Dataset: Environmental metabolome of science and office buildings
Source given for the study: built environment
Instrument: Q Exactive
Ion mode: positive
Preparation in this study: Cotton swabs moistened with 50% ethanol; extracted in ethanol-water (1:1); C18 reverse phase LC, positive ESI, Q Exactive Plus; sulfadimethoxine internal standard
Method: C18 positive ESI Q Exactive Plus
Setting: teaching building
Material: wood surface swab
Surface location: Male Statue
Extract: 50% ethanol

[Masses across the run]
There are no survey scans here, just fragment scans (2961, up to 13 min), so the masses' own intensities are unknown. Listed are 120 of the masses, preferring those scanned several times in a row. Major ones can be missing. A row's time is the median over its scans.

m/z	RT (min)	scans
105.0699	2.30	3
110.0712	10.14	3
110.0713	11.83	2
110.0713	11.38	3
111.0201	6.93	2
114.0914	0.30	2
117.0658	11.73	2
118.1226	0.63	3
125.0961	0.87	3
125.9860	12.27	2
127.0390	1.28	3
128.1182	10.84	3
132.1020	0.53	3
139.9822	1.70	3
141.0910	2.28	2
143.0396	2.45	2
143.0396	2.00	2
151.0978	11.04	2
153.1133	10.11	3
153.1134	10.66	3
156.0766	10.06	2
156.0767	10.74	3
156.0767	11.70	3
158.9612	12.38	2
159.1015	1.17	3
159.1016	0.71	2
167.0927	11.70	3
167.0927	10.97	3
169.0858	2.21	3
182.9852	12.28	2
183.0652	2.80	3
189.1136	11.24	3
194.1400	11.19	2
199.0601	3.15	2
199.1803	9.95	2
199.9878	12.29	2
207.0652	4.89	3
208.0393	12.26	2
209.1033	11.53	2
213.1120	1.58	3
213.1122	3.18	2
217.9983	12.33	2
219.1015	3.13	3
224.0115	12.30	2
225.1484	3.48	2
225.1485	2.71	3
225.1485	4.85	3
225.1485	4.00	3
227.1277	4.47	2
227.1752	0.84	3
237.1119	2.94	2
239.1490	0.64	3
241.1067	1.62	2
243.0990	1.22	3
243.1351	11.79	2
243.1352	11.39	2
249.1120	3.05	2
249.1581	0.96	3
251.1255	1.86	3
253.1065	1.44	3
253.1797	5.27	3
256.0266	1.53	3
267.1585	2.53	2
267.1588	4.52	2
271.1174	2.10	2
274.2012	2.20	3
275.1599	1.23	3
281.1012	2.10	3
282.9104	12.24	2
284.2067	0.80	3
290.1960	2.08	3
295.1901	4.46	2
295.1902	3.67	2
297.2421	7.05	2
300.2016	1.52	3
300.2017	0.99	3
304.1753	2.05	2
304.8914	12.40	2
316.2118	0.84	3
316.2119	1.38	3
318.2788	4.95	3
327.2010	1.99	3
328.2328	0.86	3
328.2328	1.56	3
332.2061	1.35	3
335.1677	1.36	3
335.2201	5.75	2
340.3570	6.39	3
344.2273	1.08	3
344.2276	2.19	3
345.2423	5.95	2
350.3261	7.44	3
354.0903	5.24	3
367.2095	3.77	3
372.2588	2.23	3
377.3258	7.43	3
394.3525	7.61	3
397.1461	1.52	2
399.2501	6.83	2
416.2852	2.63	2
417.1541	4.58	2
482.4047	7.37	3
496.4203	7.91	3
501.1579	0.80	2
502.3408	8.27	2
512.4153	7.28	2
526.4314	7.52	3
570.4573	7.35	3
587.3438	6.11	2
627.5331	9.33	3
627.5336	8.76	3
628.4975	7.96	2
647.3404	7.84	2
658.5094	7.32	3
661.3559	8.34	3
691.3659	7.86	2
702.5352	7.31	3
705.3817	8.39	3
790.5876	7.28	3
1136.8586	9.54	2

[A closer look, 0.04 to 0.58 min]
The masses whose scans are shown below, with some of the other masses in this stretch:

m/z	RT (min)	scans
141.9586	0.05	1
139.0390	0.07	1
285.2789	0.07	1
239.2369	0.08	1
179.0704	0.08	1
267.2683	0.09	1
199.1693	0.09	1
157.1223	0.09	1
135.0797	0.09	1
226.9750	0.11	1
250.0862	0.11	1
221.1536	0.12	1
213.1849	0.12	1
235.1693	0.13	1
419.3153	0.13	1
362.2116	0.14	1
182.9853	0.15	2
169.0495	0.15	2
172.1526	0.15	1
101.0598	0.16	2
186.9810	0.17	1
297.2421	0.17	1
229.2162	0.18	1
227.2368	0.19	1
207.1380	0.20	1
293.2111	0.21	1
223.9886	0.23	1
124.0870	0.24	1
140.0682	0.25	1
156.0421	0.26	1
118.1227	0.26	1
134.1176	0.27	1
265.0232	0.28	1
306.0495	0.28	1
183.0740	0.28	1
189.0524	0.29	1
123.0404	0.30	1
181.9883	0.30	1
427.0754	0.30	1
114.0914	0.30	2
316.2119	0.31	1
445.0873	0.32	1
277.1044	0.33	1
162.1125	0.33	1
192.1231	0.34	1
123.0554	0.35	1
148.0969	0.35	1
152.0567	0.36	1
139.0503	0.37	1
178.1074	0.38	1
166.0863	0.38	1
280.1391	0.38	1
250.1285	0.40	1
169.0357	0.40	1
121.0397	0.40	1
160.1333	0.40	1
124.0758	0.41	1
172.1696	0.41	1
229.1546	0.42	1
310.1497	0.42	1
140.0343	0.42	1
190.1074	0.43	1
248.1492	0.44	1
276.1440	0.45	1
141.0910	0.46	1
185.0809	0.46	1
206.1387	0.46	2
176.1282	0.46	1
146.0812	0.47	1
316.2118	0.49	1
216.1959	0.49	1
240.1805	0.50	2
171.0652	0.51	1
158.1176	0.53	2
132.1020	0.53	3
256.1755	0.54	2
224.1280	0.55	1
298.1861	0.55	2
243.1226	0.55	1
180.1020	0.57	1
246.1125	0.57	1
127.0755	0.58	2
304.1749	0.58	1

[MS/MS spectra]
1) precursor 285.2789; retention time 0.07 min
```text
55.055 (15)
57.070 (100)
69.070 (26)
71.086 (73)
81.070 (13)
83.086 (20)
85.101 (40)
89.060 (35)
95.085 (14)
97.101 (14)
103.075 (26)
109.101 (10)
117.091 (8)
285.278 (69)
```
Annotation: [M+H]+ of C18H36O2; a weak lead is stearic acid, CCCCCCCCCCCCCCCCCC(=O)O or something close to it. Class: Fatty Acyls.
Peak assignments:
  55.055: C4H7+
  57.070: C4H9+
  69.070: C5H9+
  71.086: C5H11+
  81.070: C6H9+
  83.086: C6H11+
  85.101: C6H13+
  95.085: C7H11+
  97.101: C7H13+ (C11H24O2 lost)
  103.075: C5H11O2+ (C13H26 lost)
  109.101: C8H13+
  117.091: C6H13O2+ (C12H24 lost)
  285.278: C18H37O2+ (precursor)

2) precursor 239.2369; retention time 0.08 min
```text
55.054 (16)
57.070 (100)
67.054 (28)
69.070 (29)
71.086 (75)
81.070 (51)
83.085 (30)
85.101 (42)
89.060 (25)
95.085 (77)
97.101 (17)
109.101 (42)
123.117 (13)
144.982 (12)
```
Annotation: The ion is C16H31O+. Class: Fatty Acyls.
Peak assignments:
  55.054: C4H7+ (C12H24O lost)
  57.070: C4H9+ (C12H22O lost)
  67.054: C5H7+ (C11H24O lost)
  69.070: C5H9+ (C11H22O lost)
  71.086: C5H11+ (C11H20O lost)
  81.070: C6H9+ (C10H22O lost)
  83.085: C6H11+ (C10H20O lost)
  85.101: C6H13+ (C10H18O lost)
  95.085: C7H11+ (C9H20O lost)
  97.101: C7H13+ (C9H18O lost)
  109.101: C8H13+ (C8H18O lost)
  123.117: C9H15+ (C7H16O lost)

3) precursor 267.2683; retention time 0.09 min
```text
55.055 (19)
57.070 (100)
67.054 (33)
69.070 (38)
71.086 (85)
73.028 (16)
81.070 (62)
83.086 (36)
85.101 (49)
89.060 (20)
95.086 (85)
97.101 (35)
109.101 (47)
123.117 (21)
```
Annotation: Comes out with scan 1, and the two masses fit one molecule, C18H36O2, as [M+H]+ there and [M+H-H2O]+ here. So this ion is probably C18H35O+.
Peak assignments:
  55.055: C4H7+
  57.070: C4H9+
  67.054: C5H7+
  69.070: C5H9+ (C13H26O lost)
  71.086: C5H11+ (C13H24O lost)
  81.070: C6H9+ (C12H26O lost)
  83.086: C6H11+ (C12H24O lost)
  85.101: C6H13+ (C12H22O lost)
  95.086: C7H11+ (C11H24O lost)
  97.101: C7H13+ (C11H22O lost)
  109.101: C8H13+ (C10H22O lost)
  123.117: C9H15+ (C9H20O lost)

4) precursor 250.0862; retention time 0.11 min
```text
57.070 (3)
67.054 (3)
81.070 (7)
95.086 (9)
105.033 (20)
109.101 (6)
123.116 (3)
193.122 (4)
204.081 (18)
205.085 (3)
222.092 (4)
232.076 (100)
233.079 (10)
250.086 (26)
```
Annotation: The ion is C16H12NO2+.
Peak assignments:
  105.033: C7H5O+ (C9H7NO lost)
  204.081: C15H10N+ (CH2O2 lost)
  232.076: C16H10NO+ (H2O lost)
  250.086: C16H12NO2+ (precursor)

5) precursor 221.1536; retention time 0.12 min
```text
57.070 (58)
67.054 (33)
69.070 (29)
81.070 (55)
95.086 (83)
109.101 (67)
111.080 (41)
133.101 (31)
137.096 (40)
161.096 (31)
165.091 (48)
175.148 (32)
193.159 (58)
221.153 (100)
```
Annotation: The ion is C14H21O2+.
Peak assignments:
  57.070: C4H9+ (C10H12O2 lost)
  67.054: C5H7+ (C9H14O2 lost)
  69.070: C5H9+ (C9H12O2 lost)
  81.070: C6H9+ (C8H12O2 lost)
  95.086: C7H11+ (C7H10O2 lost)
  109.101: C8H13+ (C6H8O2 lost)
  111.080: C7H11O+ (C7H10O lost)
  133.101: C10H13+ (C4H8O2 lost)
  137.096: C9H13O+ (C5H8O lost)
  161.096: C11H13O+ (C3H8O lost)
  165.091: C10H13O2+ (C4H8 lost)
  175.148: C13H19+ (CH2O2 lost)
  193.159: C13H21O+ (CO lost)
  221.153: C14H21O2+ (precursor)

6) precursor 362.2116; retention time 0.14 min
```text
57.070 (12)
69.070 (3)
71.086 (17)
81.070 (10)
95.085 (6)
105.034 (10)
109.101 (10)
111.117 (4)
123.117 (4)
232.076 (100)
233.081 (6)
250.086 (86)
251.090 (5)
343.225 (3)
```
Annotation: Level 3: C24H27NO2 | [M+H]+ | Octocrylene or isomer | CCCCC(CC)COC(=O)C(C#N)=C(c1ccccc1)c1ccccc1. (Benzenoids > Benzene and substituted derivatives).
Peak assignments:
  57.070: C4H9+
  71.086: C5H11+
  105.034: C7H5O+
  232.076: C16H10NO+ (C8H18O lost)
  250.086: C16H12NO2+ (C8H16 lost)

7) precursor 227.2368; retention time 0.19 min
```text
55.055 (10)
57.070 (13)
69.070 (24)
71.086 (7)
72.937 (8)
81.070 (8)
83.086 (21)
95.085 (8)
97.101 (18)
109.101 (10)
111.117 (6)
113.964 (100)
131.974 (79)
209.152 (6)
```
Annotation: Likely formula C15H30O ([M+H]+, ion C15H31O+). Some main peaks are unassigned, so the spectrum may be mixed.

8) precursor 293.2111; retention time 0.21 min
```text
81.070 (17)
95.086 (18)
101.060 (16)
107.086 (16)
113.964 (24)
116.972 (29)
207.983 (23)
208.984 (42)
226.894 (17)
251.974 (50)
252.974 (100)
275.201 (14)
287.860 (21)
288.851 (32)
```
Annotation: Tentative composition C18H29O3+. Some main peaks are unassigned, so the spectrum may be mixed.

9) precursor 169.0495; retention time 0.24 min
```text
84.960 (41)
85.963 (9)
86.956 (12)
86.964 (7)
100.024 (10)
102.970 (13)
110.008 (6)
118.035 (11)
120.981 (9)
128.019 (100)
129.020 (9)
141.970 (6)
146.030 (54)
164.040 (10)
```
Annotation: The ion is C8H9O4+. This scan alone may not settle the call. Some main peaks are unassigned, so the spectrum may be mixed.

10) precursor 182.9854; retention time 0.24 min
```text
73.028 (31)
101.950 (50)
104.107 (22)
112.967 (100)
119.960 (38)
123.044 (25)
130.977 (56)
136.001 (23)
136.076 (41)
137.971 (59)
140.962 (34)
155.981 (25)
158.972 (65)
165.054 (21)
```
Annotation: Reads as inorganic or metal-containing ion. This scan alone may not settle the call.

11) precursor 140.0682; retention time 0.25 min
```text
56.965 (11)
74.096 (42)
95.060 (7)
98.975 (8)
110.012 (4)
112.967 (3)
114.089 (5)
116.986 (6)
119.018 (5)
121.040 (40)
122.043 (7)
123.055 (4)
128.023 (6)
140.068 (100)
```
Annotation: The ion is C5H11NNaO2+. Another ion of the same compound would help confirm this.

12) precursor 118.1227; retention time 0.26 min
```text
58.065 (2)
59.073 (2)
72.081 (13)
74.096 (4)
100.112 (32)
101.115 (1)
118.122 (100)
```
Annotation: The ion is C6H16NO+. Class: Organonitrogen compounds.
Peak assignments:
  58.065: C3H8N+ (C3H8O lost)
  72.081: C4H10N+ (C2H6O lost)
  74.096: C4H12N+ (C2H4O lost)
  100.112: C6H14N+ (H2O lost)
  118.122: C6H16NO+ (precursor)

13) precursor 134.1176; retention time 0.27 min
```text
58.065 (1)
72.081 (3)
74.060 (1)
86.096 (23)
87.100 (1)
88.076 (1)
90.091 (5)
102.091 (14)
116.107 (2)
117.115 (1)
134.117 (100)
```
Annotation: The ion is C6H16NO2+. Class: Organonitrogen compounds.
Peak assignments:
  72.081: C4H10N+ (C2H6O2 lost)
  86.096: C5H12N+ (CH4O2 lost)
  90.091: C4H12NO+ (C2H4O lost)
  102.091: C5H12NO+ (CH4O lost)
  116.107: C6H14NO+ (H2O lost)
  134.117: C6H16NO2+ (precursor)

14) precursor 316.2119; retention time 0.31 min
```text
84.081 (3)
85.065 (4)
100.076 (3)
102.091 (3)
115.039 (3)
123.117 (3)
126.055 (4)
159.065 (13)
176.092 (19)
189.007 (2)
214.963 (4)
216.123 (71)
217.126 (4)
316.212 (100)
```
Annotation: Tentatively COC(=O)CCC(=O)OCCN1C(C)(C)CC(O)CC1(C)C (C16H29NO5, [M+H]+).
Possible structures for C16H29NO5 [M+H]+ (probability):
  COC(=O)CCC(=O)OCCN1C(C)(C)CC(O)CC1(C)C (63%)
  C=C(CC(=O)OC)OOCCN1C(C)(C)CC(O)CC1(C)C (6%)
  COC(=O)CCC(=O)OCCN1C(C)(C)CCC(O)C1(C)C (3%)
  not listed (28%)
Peak assignments:
  85.065: C5H9O+
  100.076: C5H10NO+
  102.091: C5H12NO+
  115.039: C5H7O3+
  123.117: C9H15+ (C7H15NO5 lost)
  126.055: C6H8NO2+ (C10H22O3 lost)
  159.065: C7H11O4+ (C9H19NO lost)
  176.092: C7H14NO4+ (C9H16O lost)
  216.123: C10H18NO4+ (C6H12O lost)
  316.212: C16H30NO5+ (precursor)

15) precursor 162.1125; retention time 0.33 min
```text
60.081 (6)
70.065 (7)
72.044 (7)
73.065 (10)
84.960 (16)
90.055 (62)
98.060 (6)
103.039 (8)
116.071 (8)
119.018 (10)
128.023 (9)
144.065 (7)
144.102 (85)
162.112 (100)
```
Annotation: The ion is C7H16NO3+.
Peak assignments:
  60.081: C3H10N+ (C4H6O3 lost)
  70.065: C4H8N+ (C3H8O3 lost)
  72.044: C3H6NO+ (C4H10O2 lost)
  73.065: C4H9O+ (C3H7NO2 lost)
  90.055: C3H8NO2+ (C4H8O lost)
  98.060: C5H8NO+
  103.039: C4H7O3+ (C3H9N lost)
  116.071: C5H10NO2+ (C2H6O lost)
  144.102: C7H14NO2+ (H2O lost)
  162.112: C7H16NO3+ (precursor)

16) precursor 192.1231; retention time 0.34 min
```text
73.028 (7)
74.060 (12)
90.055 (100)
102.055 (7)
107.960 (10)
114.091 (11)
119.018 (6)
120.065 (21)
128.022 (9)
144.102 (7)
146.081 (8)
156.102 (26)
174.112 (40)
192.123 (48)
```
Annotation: Likely formula C8H17NO4 ([M+H]+, ion C8H18NO4+).
Possible structures for C8H17NO4 [M+H]+ (probability):
  CCC(CO)(CO)NC(C)C(=O)O (13%)
  CC(C)C(NC(C)C(O)O)C(=O)O (6%)
  not listed (81%)
Peak assignments:
  73.028: C3H5O2+ (C5H13NO2 lost)
  74.060: C3H8NO+ (C5H10O3 lost)
  90.055: C3H8NO2+ (C5H10O2 lost)
  102.055: C4H8NO2+ (C4H10O2 lost)
  114.091: C6H12NO+ (C2H6O3 lost)
  120.065: C4H10NO3+ (C4H8O lost)
  144.102: C7H14NO2+ (CH4O2 lost)
  146.081: C6H12NO3+ (C2H6O lost)
  156.102: C8H14NO2+ (2 H2O lost)
  174.112: C8H16NO3+ (H2O lost)
  192.123: C8H18NO4+ (precursor)

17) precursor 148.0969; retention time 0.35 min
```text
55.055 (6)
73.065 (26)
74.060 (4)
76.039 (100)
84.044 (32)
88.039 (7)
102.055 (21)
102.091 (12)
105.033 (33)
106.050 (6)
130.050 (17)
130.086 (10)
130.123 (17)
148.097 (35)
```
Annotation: The ion is C6H14NO3+. Class: Carboxylic acids and derivatives.
Peak assignments:
  55.055: C4H7+ (C2H7NO3 lost)
  73.065: C4H9O+ (C2H5NO2 lost)
  74.060: C3H8NO+ (C3H6O2 lost)
  76.039: C2H6NO2+ (C4H8O lost)
  84.044: C4H6NO+
  88.039: C3H6NO2+ (C3H8O lost)
  102.055: C4H8NO2+ (C2H6O lost)
  102.091: C5H12NO+ (CH2O2 lost)
  106.050: C3H8NO3+ (C3H6 lost)
  130.086: C6H12NO2+ (H2O lost)
  148.097: C6H14NO3+ (precursor)

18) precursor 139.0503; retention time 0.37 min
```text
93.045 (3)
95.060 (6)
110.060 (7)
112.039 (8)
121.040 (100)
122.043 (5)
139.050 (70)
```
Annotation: [M+H]+ of C6H6N2O2, probably Urocanic acid, O=C(O)C=Cc1cnc[nH]1.
Possible structures for C6H6N2O2 [M+H]+ (probability):
  Urocanic acid, O=C(O)C=Cc1cnc[nH]1 (74%)
  2-(1H-pyrimidin-6-ylidene)acetic acid, O=C(O)C=C1C=CN=CN1 (5%)
  not listed (21%)
Peak assignments:
  95.060: C5H7N2+ (CO2 lost)
  112.039: C5H6NO2+ (HCN lost)
  121.040: C6H5N2O+ (H2O lost)
  139.050: C6H7N2O2+ (precursor)

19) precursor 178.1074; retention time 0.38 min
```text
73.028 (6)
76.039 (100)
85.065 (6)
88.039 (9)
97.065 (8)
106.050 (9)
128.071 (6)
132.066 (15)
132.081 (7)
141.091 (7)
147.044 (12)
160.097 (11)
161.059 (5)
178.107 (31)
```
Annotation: Likely formula C7H15NO4 ([M+H]+, ion C7H16NO4+).
Peak assignments:
  73.028: C3H5O2+ (C4H11NO2 lost)
  76.039: C2H6NO2+ (C5H10O2 lost)
  85.065: C5H9O+ (C2H7NO3 lost)
  88.039: C3H6NO2+ (C4H10O2 lost)
  97.065: C6H9O+
  106.050: C3H8NO3+ (C4H8O lost)
  128.071: C6H10NO2+
  132.066: C5H10NO3+ (C2H6O lost)
  160.097: C7H14NO3+ (H2O lost)
  178.107: C7H16NO4+ (precursor)

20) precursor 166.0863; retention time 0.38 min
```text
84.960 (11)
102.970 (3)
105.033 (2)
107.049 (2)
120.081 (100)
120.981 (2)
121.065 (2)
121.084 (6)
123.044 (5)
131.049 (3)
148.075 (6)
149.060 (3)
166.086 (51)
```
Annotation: The ion is C9H12NO2+.
Peak assignments:
  120.081: C8H10N+ (CH2O2 lost)
  123.044: C7H7O2+ (C2H5N lost)
  148.075: C9H10NO+ (H2O lost)
  166.086: C9H12NO2+ (precursor)

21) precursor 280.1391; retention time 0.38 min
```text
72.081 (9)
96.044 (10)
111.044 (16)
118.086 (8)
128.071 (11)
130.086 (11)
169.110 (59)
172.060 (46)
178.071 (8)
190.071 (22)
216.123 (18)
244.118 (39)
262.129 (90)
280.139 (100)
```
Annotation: Likely formula C11H21NO7 ([M+H]+, ion C11H22NO7+).
Possible structures for C11H21NO7 [M+H]+ (probability):
  CC(C)C(NCC(=O)C(O)C(O)C(O)CO)C(=O)O (15%)
  N-(1-deoxy-fructopyranos-1-yl)-valine betaine, CC(C)C(NCC1(O)OCC(O)C(O)C1O)C(=O)O (15%)
  N-(1-Deoxy-1-fructosyl)valine, CC(C)C(NCC1(O)OC(CO)C(O)C1O)C(=O)O (14%)
  Fructosyl valine, CC(C)C(NC1(CO)OC(CO)C(O)C1O)C(=O)O (4%)
  not listed (52%)
Peak assignments:
  72.081: C4H10N+
  96.044: C5H6NO+
  111.044: C6H7O2+
  118.086: C5H12NO2+ (C6H10O5 lost)
  128.071: C6H10NO2+ (C5H12O5 lost)
  130.086: C6H12NO2+ (C5H10O5 lost)
  178.071: C6H12NO5+ (C5H10O2 lost)
  190.071: C7H12NO5+ (C4H10O2 lost)
  216.123: C10H18NO4+ (CH2O2 + H2O lost)
  244.118: C11H18NO5+ (2 H2O lost)
  262.129: C11H20NO6+ (H2O lost)
  280.139: C11H22NO7+ (precursor)

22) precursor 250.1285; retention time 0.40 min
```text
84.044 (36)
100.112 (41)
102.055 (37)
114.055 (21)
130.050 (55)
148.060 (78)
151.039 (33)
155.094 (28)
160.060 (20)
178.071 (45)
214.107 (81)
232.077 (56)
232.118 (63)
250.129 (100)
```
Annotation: Likely formula C10H19NO6 ([M+H]+, ion C10H20NO6+).
Possible structures for C10H19NO6 [M+H]+ (probability):
  Conagenin, CC(O)C(C)C(O)C(=O)NC(C)(CO)C(=O)O (16%)
  not listed (84%)
Peak assignments:
  84.044: C4H6NO+ (C6H14O5 lost)
  100.112: C6H14N+ (C4H6O6 lost)
  102.055: C4H8NO2+ (C6H12O4 lost)
  114.055: C5H8NO2+ (C5H12O4 lost)
  130.050: C5H8NO3+ (C5H12O3 lost)
  148.060: C5H10NO4+ (C5H10O2 lost)
  151.039: C8H7O3+
  160.060: C6H10NO4+ (C4H10O2 lost)
  178.071: C6H12NO5+ (C4H8O lost)
  214.107: C10H16NO4+ (2 H2O lost)
  232.118: C10H18NO5+ (H2O lost)
  250.129: C10H20NO6+ (precursor)

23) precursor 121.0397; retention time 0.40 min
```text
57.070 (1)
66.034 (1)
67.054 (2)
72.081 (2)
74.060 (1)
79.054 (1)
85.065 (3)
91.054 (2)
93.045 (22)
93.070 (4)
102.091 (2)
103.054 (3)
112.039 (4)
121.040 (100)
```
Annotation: Appears at about the same time as scan 18, and together they fit one molecule, C6H6N2O2, as [M+H]+ there and [M+H-H2O]+ here. That would make the ion C6H5N2O+.
Peak assignments:
  66.034: C4H4N+ (C2HNO lost)
  93.045: C5H5N2+ (CO lost)
  121.040: C6H5N2O+ (precursor)

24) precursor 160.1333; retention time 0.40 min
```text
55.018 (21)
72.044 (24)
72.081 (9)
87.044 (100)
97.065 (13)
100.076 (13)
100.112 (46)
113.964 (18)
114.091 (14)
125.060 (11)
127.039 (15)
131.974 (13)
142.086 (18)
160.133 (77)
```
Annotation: The ion is C8H18NO2+.
Peak assignments:
  55.018: C3H3O+
  72.044: C3H6NO+ (C5H12O lost)
  72.081: C4H10N+ (C4H8O2 lost)
  87.044: C4H7O2+ (C4H11N lost)
  97.065: C6H9O+
  100.076: C5H10NO+ (C3H8O lost)
  100.112: C6H14N+ (C2H4O2 lost)
  114.091: C6H12NO+ (C2H6O lost)
  160.133: C8H18NO2+ (precursor)

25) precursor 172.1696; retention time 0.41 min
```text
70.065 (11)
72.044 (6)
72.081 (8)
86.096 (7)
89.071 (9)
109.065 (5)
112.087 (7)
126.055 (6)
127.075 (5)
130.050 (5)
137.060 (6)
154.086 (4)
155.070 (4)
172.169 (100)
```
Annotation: Likely formula C10H21NO ([M+H]+, ion C10H22NO+).

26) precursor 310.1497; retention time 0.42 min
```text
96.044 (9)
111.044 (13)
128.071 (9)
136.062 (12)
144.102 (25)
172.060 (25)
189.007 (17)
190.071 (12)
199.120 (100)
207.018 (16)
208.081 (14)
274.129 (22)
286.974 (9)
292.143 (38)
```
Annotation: Tentative composition C12H24NO8+.
Possible structures for C12H23NO8 [M+H]+ (probability):
  CC(C)CC(NC(=O)C(O)C(O)C(O)C(O)CO)C(=O)O (31%)
  not listed (69%)
Peak assignments:
  96.044: C5H6NO+
  111.044: C6H7O2+
  128.071: C6H10NO2+ (C6H14O6 lost)
  144.102: C7H14NO2+ (C5H10O6 lost)
  190.071: C7H12NO5+ (C5H12O3 lost)
  208.081: C7H14NO6+ (C5H10O2 lost)
  274.129: C12H20NO6+ (2 H2O lost)

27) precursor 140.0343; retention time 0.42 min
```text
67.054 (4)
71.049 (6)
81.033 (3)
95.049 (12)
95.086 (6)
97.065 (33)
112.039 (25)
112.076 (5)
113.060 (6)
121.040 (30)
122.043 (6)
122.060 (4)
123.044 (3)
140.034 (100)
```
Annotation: Tentative composition C6H6NO3+.

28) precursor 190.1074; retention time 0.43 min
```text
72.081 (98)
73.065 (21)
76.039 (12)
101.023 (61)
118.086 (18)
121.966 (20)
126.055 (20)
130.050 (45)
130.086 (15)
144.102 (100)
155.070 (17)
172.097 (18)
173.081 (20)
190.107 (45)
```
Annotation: The ion is C8H16NO4+.
Peak assignments:
  72.081: C4H10N+ (C4H6O4 lost)
  73.065: C4H9O+ (C4H7NO3 lost)
  76.039: C2H6NO2+ (C6H10O2 lost)
  101.023: C4H5O3+ (C4H11NO lost)
  118.086: C5H12NO2+ (C3H4O2 lost)
  126.055: C6H8NO2+
  130.050: C5H8NO3+ (C3H8O lost)
  130.086: C6H12NO2+ (C2H4O2 lost)
  144.102: C7H14NO2+ (CH2O2 lost)
  155.070: C8H11O3+ (H2O + NH3 lost)
  172.097: C8H14NO3+ (H2O lost)
  173.081: C8H13O4+ (NH3 lost)
  190.107: C8H16NO4+ (precursor)

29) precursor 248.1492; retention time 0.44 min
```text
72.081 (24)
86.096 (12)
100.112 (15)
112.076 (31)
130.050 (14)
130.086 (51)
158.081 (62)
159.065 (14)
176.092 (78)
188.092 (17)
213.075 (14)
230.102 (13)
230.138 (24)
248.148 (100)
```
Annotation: Likely formula C11H21NO5 ([M+H]+, ion C11H22NO5+). Class: Carboxylic acids and derivatives.
Peak assignments:
  72.081: C4H10N+ (C7H12O5 lost)
  86.096: C5H12N+ (C6H10O5 lost)
  100.112: C6H14N+ (C5H8O5 lost)
  112.076: C6H10NO+ (C5H12O4 lost)
  130.050: C5H8NO3+ (C6H14O2 lost)
  130.086: C6H12NO2+ (C5H10O3 lost)
  158.081: C7H12NO3+ (C4H10O2 lost)
  159.065: C7H11O4+ (C4H11NO lost)
  176.092: C7H14NO4+ (C4H8O lost)
  188.092: C8H14NO4+ (C3H8O lost)
  230.138: C11H20NO4+ (H2O lost)
  248.148: C11H22NO5+ (precursor)

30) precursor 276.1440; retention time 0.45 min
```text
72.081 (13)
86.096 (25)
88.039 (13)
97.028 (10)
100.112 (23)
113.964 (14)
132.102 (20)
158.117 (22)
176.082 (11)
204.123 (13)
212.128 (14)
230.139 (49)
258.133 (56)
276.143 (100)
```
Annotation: The ion is C12H22NO6+. Class: Carboxylic acids and derivatives.
Peak assignments:
  72.081: C4H10N+
  86.096: C5H12N+ (C7H10O6 lost)
  88.039: C3H6NO2+ (C9H16O4 lost)
  97.028: C5H5O2+ (C7H17NO4 lost)
  100.112: C6H14N+ (C6H8O6 lost)
  132.102: C6H14NO2+ (C6H8O4 lost)
  158.117: C8H16NO2+ (C4H6O4 lost)
  204.123: C9H18NO4+ (C3H4O2 lost)
  212.128: C11H18NO3+ (CH2O2 + H2O lost)
  230.139: C11H20NO4+ (CH2O2 lost)
  258.133: C12H20NO5+ (H2O lost)
  276.143: C12H22NO6+ (precursor)

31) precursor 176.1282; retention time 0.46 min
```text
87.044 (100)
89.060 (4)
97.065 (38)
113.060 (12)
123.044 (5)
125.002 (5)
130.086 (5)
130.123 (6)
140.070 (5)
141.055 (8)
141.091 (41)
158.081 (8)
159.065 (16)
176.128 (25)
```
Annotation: Likely formula C8H14O3 ([M+NH4]+, ion C8H18NO3+).
Peak assignments:
  87.044: C4H7O2+ (C4H11NO lost)
  89.060: C4H9O2+ (C4H9NO lost)
  97.065: C6H9O+
  113.060: C6H9O2+
  141.091: C8H13O2+ (H2O + NH3 lost)
  176.128: C8H18NO3+ (precursor)

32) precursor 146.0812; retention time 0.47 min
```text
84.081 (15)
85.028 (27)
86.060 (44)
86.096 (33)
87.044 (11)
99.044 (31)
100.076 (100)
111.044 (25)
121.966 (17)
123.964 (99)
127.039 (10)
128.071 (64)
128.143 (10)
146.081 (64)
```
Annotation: Likely formula C6H11NO3 ([M+H]+, ion C6H12NO3+).
Peak assignments:
  84.081: C5H10N+ (CH2O3 lost)
  85.028: C4H5O2+ (C2H7NO lost)
  86.060: C4H8NO+ (C2H4O2 lost)
  87.044: C4H7O2+ (C2H5NO lost)
  99.044: C5H7O2+ (CH5NO lost)
  100.076: C5H10NO+ (CH2O2 lost)
  111.044: C6H7O2+ (H2O + NH3 lost)
  128.071: C6H10NO2+ (H2O lost)
  146.081: C6H12NO3+ (precursor)

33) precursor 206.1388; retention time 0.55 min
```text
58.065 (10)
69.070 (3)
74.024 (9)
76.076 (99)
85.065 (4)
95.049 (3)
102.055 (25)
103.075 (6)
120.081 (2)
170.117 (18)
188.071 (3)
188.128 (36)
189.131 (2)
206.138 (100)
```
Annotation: Neutral formula C9H19NO4 ([M+H]+); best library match Dexpanthenol, SMILES CC(C)(CO)C(O)C(=O)NCCCO. Class: Lipids and lipid-like molecules > Fatty Acyls.
Peak assignments:
  58.065: C3H8N+ (C6H12O4 lost)
  69.070: C5H9+ (C4H11NO4 lost)
  74.024: C2H4NO2+ (C7H16O2 lost)
  76.076: C3H10NO+ (C6H10O3 lost)
  85.065: C5H9O+ (C4H11NO3 lost)
  95.049: C6H7O+
  102.055: C4H8NO2+ (C5H12O2 lost)
  103.075: C5H11O2+ (C4H9NO2 lost)
  170.117: C9H16NO2+ (2 H2O lost)
  188.128: C9H18NO3+ (H2O lost)
  206.138: C9H20NO4+ (precursor)

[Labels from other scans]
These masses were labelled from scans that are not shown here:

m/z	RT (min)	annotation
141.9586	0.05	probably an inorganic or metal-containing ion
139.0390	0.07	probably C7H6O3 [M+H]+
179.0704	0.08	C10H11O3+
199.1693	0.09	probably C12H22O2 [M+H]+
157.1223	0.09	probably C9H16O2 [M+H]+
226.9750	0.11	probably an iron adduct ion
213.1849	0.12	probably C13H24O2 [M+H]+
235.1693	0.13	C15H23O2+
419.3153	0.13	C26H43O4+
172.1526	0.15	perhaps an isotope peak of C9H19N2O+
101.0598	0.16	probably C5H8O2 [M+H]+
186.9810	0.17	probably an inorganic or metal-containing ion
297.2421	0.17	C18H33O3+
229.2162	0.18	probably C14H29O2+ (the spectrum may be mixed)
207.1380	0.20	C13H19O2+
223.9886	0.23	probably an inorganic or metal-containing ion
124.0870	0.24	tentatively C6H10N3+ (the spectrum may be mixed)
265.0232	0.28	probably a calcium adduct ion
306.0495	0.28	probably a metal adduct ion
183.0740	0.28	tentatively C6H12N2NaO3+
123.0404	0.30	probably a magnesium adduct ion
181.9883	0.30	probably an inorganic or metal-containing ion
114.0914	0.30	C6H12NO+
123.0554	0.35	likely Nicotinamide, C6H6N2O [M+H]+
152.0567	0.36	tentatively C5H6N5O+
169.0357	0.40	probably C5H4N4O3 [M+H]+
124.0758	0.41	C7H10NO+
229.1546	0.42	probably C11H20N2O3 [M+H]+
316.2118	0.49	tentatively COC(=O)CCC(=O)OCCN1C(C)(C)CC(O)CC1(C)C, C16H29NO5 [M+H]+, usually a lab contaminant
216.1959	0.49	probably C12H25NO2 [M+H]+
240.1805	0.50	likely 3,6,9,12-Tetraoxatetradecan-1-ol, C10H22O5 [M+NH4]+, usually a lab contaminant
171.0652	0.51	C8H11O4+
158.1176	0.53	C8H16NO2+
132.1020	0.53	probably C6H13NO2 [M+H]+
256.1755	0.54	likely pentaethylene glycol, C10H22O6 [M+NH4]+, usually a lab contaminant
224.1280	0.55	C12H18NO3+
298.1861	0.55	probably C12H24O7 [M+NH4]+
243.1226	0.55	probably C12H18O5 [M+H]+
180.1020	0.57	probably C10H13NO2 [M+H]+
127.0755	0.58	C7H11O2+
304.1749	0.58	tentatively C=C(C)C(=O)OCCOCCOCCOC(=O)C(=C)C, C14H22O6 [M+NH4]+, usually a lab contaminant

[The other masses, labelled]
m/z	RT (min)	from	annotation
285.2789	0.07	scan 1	tentatively stearic acid or an isomer, C18H36O2 [M+H]+
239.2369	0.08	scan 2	C16H31O+
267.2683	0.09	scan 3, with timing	probably [M+H-H2O]+ of the molecule that gives 285.2789 (tentatively stearic acid or an isomer)
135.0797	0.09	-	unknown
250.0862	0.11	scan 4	C16H12NO2+
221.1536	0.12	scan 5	C14H21O2+
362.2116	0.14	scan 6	tentatively Octocrylene or an isomer, C24H27NO2 [M+H]+, usually a lab contaminant
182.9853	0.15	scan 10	probably an inorganic or metal-containing ion
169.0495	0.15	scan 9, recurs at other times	probably C8H9O4+ (the spectrum may be mixed) (perhaps background, or a peak's tail)
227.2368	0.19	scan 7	probably C15H30O [M+H]+ (the spectrum may be mixed)
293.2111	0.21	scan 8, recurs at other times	tentatively C18H29O3+ (the spectrum may be mixed) (perhaps background, or a peak's tail)
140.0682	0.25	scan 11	probably C5H11NNaO2+
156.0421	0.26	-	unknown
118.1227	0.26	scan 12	C6H16NO+
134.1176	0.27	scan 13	C6H16NO2+
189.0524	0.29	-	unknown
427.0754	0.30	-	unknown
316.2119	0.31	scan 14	tentatively COC(=O)CCC(=O)OCCN1C(C)(C)CC(O)CC1(C)C, C16H29NO5 [M+H]+, usually a lab contaminant
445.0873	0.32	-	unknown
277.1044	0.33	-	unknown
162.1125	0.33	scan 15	C7H16NO3+
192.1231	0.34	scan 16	probably C8H17NO4 [M+H]+
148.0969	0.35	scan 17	C6H14NO3+
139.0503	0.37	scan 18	likely Urocanic acid, C6H6N2O2 [M+H]+
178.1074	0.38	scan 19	probably C7H15NO4 [M+H]+
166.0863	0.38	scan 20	C9H12NO2+
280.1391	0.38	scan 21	probably C11H21NO7 [M+H]+
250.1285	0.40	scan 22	probably C10H19NO6 [M+H]+
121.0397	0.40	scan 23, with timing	probably [M+H-H2O]+ of the molecule that gives 139.0503 (likely Urocanic acid)
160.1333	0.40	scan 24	C8H18NO2+
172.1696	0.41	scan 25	probably C10H21NO [M+H]+
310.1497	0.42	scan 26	tentatively C12H24NO8+
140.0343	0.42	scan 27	tentatively C6H6NO3+
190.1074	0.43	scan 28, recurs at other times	C8H16NO4+ (perhaps background, or a peak's tail)
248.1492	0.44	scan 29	probably C11H21NO5 [M+H]+
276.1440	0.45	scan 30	C12H22NO6+
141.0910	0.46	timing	probably [M+H-H2O]+ of the molecule that gives 176.1282 (C8H14O3)
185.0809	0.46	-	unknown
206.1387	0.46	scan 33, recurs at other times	putatively Dexpanthenol, C9H19NO4 [M+H]+ (perhaps background, or a peak's tail)
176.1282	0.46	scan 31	probably C8H14O3 [M+NH4]+
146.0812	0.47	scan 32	probably C6H11NO3 [M+H]+
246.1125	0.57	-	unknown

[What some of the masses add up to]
- At 0.07 min, 2 masses probably come from one molecule, tentatively stearic acid or an isomer (C18H36O2): 285.2789 [M+H]+ and 267.2683 [M+H-H2O]+.
- At 0.37 min, 2 masses probably come from one molecule, likely Urocanic acid (C6H6N2O2): 139.0503 [M+H]+ and 121.0397 [M+H-H2O]+.
- At 0.46 min, 2 masses probably come from one molecule, C8H14O3: 176.1282 [M+NH4]+ and 141.0910 [M+H-H2O]+.